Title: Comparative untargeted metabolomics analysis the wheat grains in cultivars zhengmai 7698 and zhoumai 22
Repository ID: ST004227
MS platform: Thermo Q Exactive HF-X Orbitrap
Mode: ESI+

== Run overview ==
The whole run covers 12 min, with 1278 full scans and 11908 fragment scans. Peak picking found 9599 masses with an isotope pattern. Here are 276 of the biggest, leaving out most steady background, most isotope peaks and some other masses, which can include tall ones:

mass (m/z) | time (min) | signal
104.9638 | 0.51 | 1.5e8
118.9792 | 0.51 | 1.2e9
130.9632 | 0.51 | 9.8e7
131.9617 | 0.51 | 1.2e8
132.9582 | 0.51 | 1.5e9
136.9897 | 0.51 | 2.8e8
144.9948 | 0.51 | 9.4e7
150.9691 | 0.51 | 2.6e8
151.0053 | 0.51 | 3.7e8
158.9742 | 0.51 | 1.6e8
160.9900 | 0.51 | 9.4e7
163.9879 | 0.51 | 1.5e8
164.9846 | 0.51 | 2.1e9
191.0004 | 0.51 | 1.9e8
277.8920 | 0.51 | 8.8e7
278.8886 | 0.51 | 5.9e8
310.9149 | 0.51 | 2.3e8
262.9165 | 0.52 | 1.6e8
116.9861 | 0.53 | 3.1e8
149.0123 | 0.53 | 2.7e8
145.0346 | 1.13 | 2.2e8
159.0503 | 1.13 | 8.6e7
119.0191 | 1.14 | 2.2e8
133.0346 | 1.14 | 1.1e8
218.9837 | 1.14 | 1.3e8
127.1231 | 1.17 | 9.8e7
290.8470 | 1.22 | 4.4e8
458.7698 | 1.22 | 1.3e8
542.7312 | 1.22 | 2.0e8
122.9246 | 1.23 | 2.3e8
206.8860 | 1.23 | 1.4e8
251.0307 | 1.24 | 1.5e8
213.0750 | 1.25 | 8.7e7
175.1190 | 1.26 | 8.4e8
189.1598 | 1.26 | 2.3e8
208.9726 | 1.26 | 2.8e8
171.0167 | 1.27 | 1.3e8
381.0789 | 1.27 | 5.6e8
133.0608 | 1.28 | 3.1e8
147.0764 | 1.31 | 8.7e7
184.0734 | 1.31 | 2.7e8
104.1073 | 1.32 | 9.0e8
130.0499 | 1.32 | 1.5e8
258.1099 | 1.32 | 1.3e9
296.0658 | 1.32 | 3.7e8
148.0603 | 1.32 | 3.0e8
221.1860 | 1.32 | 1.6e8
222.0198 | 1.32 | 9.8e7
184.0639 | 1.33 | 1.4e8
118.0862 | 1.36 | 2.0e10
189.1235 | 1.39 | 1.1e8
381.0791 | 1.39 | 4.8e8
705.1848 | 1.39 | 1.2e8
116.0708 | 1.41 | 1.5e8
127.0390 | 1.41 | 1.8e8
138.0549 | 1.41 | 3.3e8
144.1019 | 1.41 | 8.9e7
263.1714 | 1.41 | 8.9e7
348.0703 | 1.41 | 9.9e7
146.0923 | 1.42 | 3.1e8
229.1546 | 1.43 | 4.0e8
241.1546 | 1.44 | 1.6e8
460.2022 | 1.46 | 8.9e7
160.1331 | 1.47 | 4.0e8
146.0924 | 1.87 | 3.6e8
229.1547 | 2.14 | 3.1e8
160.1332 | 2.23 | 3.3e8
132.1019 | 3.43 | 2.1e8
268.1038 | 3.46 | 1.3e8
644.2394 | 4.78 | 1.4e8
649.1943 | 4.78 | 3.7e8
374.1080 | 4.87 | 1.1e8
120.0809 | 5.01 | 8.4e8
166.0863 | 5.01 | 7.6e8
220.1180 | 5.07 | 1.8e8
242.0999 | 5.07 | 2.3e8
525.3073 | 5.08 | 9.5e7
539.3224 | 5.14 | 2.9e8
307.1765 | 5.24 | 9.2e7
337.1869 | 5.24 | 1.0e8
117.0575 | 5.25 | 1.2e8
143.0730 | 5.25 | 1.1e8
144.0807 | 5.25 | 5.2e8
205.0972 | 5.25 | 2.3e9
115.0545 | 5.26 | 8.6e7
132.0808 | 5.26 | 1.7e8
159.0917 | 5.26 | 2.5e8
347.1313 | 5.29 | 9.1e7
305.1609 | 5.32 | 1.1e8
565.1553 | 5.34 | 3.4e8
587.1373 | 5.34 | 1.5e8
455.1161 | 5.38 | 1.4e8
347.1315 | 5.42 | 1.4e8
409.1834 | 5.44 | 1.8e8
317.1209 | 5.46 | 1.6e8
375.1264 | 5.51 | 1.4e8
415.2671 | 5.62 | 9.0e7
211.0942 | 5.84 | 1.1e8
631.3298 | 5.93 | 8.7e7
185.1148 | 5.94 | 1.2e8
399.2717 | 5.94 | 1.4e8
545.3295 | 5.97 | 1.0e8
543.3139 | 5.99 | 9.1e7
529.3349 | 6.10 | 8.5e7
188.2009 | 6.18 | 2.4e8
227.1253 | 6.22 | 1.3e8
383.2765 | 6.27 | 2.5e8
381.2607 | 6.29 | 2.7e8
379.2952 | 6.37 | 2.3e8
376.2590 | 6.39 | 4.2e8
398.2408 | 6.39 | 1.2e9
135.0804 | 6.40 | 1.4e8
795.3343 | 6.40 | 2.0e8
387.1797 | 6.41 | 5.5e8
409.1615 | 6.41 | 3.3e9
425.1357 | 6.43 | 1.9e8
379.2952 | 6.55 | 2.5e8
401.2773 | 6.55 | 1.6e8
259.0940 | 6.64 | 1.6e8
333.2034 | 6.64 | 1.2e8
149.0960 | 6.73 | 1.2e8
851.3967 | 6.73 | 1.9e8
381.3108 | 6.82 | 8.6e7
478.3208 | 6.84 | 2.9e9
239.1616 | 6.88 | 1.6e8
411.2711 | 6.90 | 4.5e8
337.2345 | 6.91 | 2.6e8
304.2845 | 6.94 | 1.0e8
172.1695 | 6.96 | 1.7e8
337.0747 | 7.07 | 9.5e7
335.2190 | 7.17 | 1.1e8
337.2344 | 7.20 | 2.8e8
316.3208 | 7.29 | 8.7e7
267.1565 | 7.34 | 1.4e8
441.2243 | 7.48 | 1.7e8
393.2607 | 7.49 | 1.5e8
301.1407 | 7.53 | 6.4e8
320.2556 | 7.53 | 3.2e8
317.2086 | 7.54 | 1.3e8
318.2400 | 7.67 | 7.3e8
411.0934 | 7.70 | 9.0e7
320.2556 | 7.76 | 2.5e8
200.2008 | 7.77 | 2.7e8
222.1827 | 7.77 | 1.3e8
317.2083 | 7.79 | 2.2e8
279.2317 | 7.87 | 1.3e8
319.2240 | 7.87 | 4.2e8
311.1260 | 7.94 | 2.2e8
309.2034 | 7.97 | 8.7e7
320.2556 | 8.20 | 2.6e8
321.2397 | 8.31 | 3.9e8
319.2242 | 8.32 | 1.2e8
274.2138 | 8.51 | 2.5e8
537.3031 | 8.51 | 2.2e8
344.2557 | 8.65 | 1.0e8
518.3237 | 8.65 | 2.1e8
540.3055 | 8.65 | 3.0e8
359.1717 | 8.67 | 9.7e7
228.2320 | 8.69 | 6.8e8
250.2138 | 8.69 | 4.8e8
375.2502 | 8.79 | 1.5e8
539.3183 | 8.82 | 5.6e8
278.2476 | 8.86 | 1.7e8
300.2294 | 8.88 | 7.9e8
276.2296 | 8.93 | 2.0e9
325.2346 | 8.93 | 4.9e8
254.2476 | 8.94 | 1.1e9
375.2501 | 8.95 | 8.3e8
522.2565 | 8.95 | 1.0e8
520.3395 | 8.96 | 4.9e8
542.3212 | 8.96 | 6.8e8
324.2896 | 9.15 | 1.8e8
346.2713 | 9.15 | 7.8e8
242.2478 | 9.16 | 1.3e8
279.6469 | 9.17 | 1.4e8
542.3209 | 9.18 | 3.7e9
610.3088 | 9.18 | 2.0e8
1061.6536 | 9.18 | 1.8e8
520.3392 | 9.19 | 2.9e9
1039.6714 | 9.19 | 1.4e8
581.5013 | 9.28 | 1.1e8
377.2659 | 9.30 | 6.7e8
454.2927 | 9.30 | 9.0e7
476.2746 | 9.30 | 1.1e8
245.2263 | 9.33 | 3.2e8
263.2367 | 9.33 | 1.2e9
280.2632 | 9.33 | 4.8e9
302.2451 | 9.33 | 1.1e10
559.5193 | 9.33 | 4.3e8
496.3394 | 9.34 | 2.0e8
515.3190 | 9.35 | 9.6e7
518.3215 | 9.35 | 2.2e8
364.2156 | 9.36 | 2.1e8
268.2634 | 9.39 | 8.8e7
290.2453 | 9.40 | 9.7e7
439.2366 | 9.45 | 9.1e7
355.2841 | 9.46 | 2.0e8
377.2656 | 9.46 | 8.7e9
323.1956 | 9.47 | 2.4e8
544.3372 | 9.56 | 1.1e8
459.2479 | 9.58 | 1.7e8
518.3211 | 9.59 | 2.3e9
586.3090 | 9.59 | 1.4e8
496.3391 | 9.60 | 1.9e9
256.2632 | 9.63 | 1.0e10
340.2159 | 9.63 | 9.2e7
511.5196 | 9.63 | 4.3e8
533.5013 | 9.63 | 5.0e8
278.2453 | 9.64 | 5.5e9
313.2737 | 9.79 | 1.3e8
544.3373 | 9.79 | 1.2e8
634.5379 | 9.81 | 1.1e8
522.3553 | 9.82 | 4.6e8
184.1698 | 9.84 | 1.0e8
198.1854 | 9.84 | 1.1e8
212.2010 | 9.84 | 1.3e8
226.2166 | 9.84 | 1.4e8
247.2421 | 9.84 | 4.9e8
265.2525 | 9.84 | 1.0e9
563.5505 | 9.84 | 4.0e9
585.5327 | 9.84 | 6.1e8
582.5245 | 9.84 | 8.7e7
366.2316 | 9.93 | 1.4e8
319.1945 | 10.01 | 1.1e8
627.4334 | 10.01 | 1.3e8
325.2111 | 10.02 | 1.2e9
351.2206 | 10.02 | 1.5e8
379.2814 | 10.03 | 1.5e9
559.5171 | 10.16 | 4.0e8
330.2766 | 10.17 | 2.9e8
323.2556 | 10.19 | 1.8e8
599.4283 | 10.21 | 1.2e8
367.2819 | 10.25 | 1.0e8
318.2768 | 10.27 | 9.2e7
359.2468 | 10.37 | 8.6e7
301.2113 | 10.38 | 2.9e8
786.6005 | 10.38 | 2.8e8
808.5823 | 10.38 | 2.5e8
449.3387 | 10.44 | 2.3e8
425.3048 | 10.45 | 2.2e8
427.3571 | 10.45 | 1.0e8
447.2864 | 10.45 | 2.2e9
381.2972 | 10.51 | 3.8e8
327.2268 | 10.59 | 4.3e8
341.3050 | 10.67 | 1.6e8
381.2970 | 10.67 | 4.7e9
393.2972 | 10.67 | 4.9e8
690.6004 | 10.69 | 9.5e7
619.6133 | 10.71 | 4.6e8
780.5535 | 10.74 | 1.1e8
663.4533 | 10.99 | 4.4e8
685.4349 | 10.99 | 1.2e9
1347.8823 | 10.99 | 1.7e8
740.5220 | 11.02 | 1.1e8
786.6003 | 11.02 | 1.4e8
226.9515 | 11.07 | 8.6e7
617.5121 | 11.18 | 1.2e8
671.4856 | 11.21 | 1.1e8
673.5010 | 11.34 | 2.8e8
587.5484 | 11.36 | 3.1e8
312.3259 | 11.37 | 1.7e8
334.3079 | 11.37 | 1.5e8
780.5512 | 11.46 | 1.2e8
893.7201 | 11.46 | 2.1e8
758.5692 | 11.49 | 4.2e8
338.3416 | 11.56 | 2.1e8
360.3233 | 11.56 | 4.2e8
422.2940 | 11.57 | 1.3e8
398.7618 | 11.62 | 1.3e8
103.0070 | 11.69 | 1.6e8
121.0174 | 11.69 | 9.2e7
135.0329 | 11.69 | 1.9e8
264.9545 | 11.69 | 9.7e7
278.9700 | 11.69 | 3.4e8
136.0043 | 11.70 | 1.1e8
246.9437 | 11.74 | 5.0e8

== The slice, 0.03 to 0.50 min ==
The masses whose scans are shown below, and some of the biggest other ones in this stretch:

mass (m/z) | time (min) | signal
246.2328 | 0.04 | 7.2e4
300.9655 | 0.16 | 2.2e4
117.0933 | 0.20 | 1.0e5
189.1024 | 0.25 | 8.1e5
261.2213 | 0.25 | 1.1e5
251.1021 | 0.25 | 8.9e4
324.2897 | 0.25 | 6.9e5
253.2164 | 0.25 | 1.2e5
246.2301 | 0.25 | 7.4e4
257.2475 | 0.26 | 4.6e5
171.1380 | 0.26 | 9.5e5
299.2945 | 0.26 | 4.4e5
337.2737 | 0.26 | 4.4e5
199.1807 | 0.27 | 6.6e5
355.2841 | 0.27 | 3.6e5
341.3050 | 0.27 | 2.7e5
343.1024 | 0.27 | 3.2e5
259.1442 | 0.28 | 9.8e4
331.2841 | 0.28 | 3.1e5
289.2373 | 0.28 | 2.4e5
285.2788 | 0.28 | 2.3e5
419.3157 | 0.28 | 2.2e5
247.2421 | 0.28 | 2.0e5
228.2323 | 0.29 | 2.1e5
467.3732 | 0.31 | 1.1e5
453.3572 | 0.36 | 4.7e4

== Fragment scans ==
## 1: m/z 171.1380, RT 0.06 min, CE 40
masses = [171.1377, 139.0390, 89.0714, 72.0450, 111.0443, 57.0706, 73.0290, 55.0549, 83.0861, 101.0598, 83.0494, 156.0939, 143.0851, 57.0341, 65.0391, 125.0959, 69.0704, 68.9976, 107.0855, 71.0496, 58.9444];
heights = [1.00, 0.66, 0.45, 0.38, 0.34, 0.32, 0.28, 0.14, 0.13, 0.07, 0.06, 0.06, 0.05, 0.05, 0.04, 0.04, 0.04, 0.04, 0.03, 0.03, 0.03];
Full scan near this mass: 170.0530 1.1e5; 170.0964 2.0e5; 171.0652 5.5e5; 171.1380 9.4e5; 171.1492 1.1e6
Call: Assigned ions: 73.0290 C3H5O2+, 57.0706 C4H9+. C10H19O2+; most likely C10H18O2 as [M+H]+. No structure assigned. The spectrum may be mixed.

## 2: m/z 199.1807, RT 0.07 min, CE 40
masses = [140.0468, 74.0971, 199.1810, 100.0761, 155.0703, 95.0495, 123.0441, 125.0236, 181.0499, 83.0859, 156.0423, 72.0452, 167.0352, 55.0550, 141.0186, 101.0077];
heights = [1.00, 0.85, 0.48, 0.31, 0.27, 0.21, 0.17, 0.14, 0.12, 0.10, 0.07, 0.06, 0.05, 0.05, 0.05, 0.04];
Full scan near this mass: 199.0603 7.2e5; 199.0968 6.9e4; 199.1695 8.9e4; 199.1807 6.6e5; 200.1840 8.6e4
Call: Peaks explained: 100.0761 C5H10NO+, 95.0495 C6H7O+, 83.0859 C6H11+, 74.0971 C4H12N+. C11H23N2O+; most likely C11H22N2O as [M+H]+. No structure assigned. The spectrum may be mixed.

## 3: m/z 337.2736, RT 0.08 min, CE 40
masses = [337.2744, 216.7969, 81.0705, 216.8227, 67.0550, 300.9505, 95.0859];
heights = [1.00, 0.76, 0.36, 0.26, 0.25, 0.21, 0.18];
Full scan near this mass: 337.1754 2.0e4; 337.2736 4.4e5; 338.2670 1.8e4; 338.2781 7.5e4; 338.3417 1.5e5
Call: Fragment formulas: 95.0859 C7H11+, 81.0705 C6H9+, 67.0550 C5H7+. Best ion formula, uncertain: C21H37O3+.

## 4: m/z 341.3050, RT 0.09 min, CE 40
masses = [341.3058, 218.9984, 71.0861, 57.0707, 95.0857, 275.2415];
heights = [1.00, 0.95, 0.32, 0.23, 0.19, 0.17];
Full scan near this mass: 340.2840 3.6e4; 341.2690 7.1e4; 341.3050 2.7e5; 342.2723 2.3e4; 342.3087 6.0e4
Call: Fragment formulas: 95.0857 C7H11+, 71.0861 C5H11+, 57.0707 C4H9+. Ion formula C21H41O3+; adduct and structure open.

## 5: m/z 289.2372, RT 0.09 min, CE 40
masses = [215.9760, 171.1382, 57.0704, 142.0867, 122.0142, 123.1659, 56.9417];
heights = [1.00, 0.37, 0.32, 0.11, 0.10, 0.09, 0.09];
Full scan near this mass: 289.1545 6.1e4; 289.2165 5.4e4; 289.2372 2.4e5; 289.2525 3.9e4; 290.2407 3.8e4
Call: Peaks explained: 171.1382 C10H19O2+, 57.0704 C4H9+. Best ion formula, uncertain: C16H33O4+. Some main peaks are unassigned, so the spectrum may be mixed. The spectrum may be mixed.

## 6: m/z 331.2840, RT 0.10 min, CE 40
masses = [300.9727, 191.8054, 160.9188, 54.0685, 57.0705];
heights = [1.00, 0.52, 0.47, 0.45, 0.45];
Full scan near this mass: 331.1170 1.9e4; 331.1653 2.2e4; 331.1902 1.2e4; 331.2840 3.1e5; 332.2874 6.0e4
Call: Best ion formula, uncertain: C19H39O4+. Another ion of the same compound would help confirm this. Some main peaks are unassigned, so the spectrum may be mixed.

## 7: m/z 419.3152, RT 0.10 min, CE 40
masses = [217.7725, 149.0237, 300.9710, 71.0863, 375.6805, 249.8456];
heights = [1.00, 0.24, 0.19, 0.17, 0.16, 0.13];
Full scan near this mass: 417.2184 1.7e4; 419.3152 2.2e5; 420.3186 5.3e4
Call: Ion formula C26H43O4+; adduct and structure open. This scan alone may not settle the call. Some main peaks are unassigned, so the spectrum may be mixed.

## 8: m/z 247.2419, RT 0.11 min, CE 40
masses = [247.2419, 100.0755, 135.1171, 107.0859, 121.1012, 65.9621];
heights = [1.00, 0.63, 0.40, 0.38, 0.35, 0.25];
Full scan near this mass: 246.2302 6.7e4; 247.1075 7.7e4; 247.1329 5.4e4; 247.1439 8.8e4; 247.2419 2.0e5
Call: Assigned ions: 135.1171 C10H15+, 121.1012 C9H13+, 107.0859 C8H11+. Best ion formula, uncertain: C18H31+. The spectrum may be mixed.

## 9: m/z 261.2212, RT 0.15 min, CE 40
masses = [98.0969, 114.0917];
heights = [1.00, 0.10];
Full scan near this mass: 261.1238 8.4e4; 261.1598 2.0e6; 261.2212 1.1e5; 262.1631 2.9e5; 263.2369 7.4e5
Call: Ion formula C18H29O+; adduct and structure open. Another ion of the same compound would help confirm this. The spectrum may be mixed.

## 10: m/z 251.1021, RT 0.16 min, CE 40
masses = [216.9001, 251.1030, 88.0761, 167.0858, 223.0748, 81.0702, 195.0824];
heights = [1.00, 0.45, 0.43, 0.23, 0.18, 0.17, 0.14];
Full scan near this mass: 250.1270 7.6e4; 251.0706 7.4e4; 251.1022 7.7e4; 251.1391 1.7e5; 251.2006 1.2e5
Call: Fragments with one fitting formula: 88.0761 C4H10NO+, 81.0702 C6H9+. The spectrum may be mixed.

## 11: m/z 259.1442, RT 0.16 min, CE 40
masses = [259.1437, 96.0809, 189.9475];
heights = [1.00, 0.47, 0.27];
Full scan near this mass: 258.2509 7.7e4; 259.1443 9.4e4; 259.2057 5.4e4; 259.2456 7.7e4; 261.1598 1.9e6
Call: Best ion formula, uncertain: C15H19N2O2+. Another ion of the same compound would help confirm this. The spectrum may be mixed.

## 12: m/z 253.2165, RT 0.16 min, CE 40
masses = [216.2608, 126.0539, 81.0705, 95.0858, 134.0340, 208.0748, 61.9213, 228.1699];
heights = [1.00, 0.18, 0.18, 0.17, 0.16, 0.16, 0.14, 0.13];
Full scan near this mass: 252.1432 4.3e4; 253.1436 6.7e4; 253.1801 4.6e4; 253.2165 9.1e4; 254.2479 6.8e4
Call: Fragments with one fitting formula: 95.0858 C7H11+, 81.0705 C6H9+. The spectrum may be mixed.

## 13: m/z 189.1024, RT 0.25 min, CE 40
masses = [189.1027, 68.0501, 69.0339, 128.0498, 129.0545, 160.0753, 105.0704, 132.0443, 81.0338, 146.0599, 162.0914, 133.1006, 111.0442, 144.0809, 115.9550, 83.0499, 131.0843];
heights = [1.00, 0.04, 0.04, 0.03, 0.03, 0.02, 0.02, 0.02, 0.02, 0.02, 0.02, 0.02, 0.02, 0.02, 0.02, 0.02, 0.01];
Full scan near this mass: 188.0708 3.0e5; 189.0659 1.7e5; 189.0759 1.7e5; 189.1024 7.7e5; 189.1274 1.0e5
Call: Fragments: 160.0753 C10H10NO+, 128.0498 C9H6N+, 69.0339 C4H5O+, 68.0501 C4H6N+. Best ion formula, uncertain: C11H13N2O+. Possibly formed in the source.

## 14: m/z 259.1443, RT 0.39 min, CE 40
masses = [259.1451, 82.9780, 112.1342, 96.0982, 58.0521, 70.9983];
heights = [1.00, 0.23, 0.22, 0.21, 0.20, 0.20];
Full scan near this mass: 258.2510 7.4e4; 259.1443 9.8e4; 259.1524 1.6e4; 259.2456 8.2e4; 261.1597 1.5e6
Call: Best ion formula, uncertain: C15H19N2O2+. Another ion of the same compound would help confirm this. The spectrum may be mixed.

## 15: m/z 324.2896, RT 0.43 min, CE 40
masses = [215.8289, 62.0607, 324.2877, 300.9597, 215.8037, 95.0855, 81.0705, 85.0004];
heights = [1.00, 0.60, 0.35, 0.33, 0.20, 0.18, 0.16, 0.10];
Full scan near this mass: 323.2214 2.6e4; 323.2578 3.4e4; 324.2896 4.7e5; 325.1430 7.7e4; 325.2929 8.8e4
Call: Fragment formulas: 95.0855 C7H11+, 62.0607 C2H8NO+. Level 3: NAE 18:2 | C20H37NO2 | [M+H]+.

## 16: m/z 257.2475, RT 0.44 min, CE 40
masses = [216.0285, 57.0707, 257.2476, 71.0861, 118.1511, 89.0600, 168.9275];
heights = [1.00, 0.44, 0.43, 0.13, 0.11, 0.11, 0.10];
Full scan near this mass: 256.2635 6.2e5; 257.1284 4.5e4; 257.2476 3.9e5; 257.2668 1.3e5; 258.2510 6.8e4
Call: Peaks explained: 71.0861 C5H11+, 57.0707 C4H9+. C16H33O2+; most likely C16H32O2 as [M+H]+. No structure assigned.

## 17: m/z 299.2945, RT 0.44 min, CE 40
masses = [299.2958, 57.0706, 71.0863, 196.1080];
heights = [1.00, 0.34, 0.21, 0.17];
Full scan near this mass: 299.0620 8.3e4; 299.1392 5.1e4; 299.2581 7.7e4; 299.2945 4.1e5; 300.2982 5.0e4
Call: Assigned product ions: 71.0863 C5H11+, 57.0706 C4H9+. Ion formula C19H39O2+; adduct and structure open.
Structure candidates for C19H38O2 [M+H]+, most likely first: 0.34 Isopropyl palmitate, CCCCCCCCCCCCCCCC(=O)OC(C)C; 0.17 Methyl stearate, CCCCCCCCCCCCCCCCCC(=O)OC; 0.10 pristanate, CC(C)CCCC(C)CCCC(C)CCCC(C)C(=O)O; 0.04 butyl pentadecanoate, CCCCCCCCCCCCCCC(=O)OCCCC; 0.35 none of these

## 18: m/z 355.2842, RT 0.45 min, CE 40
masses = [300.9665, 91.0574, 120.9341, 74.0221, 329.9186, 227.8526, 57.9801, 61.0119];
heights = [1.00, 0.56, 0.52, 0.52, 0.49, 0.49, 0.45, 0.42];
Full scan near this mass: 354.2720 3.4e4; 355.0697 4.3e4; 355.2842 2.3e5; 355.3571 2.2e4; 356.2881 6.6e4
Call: Ion formula C21H39O4+; adduct and structure open. This scan alone may not settle the call. Some main peaks are unassigned, so the spectrum may be mixed.

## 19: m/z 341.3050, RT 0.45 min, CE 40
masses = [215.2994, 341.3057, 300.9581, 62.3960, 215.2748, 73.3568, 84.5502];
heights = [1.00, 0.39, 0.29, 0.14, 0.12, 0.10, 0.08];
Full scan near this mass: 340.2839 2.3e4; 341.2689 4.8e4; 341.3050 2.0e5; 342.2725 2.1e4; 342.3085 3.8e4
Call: Ion formula C21H41O3+; adduct and structure open. This scan alone may not settle the call. Some main peaks are unassigned, so the spectrum may be mixed.

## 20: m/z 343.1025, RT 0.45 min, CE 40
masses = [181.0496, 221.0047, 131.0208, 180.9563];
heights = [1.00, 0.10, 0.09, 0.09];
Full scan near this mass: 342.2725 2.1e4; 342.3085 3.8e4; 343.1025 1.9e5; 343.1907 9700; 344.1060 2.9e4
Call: Losses from the precursor: C6H10O5 to 181.0496. Best ion formula, uncertain: C15H19O9+.

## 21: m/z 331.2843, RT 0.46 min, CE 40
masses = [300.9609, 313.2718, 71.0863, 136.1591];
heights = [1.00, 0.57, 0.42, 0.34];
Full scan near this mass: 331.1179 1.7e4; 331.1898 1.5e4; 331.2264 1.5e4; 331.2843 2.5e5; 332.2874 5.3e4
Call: Best ion formula, uncertain: C19H39O4+. Some main peaks are unassigned, so the spectrum may be mixed.

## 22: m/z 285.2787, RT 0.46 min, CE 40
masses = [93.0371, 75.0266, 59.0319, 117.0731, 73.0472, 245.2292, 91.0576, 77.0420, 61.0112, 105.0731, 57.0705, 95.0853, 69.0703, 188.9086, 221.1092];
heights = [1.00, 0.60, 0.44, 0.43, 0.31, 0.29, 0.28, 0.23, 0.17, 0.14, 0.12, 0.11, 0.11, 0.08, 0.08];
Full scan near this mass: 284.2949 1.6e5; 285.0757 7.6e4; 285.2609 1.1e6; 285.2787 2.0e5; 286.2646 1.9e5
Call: Fragments with one fitting formula: 69.0703 C5H9+, 57.0705 C4H9+. The spectrum may be mixed.

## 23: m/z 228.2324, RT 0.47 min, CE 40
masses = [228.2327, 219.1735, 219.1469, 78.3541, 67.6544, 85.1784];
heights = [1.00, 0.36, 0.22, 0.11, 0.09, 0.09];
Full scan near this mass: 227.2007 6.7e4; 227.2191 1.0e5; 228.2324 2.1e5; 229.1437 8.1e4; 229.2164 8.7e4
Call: Best ion formula, uncertain: C14H30NO+. This scan alone may not settle the call.

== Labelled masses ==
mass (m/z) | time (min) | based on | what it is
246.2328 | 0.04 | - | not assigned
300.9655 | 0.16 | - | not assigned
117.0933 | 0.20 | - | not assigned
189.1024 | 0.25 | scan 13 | tentatively C11H13N2O+
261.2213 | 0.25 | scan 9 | probably C18H29O+ (the spectrum may be mixed)
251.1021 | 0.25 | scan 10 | not assigned
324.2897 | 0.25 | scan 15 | NAE 18:2, C20H37NO2 [M+H]+
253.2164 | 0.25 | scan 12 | not assigned
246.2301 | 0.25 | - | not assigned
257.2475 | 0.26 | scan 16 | probably C16H32O2 [M+H]+
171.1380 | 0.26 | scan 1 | probably C10H18O2 [M+H]+ (the spectrum may be mixed)
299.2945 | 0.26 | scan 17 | C19H39O2+
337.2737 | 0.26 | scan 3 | tentatively C21H37O3+
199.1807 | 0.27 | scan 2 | probably C11H22N2O [M+H]+ (the spectrum may be mixed)
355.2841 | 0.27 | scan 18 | probably C21H39O4+ (the spectrum may be mixed)
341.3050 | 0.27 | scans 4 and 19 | probably C21H41O3+
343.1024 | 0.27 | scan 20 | tentatively C15H19O9+
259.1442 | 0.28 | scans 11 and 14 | tentatively C15H19N2O2+ (the spectrum may be mixed)
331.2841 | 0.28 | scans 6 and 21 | tentatively C19H39O4+ (the spectrum may be mixed)
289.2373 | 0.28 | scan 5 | tentatively C16H33O4+ (the spectrum may be mixed)
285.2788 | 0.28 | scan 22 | not assigned
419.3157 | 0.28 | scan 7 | probably C26H43O4+ (the spectrum may be mixed)
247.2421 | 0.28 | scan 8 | tentatively C18H31+ (the spectrum may be mixed)
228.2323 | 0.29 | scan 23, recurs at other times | tentatively C14H30NO+ (perhaps background, or a peak's tail)
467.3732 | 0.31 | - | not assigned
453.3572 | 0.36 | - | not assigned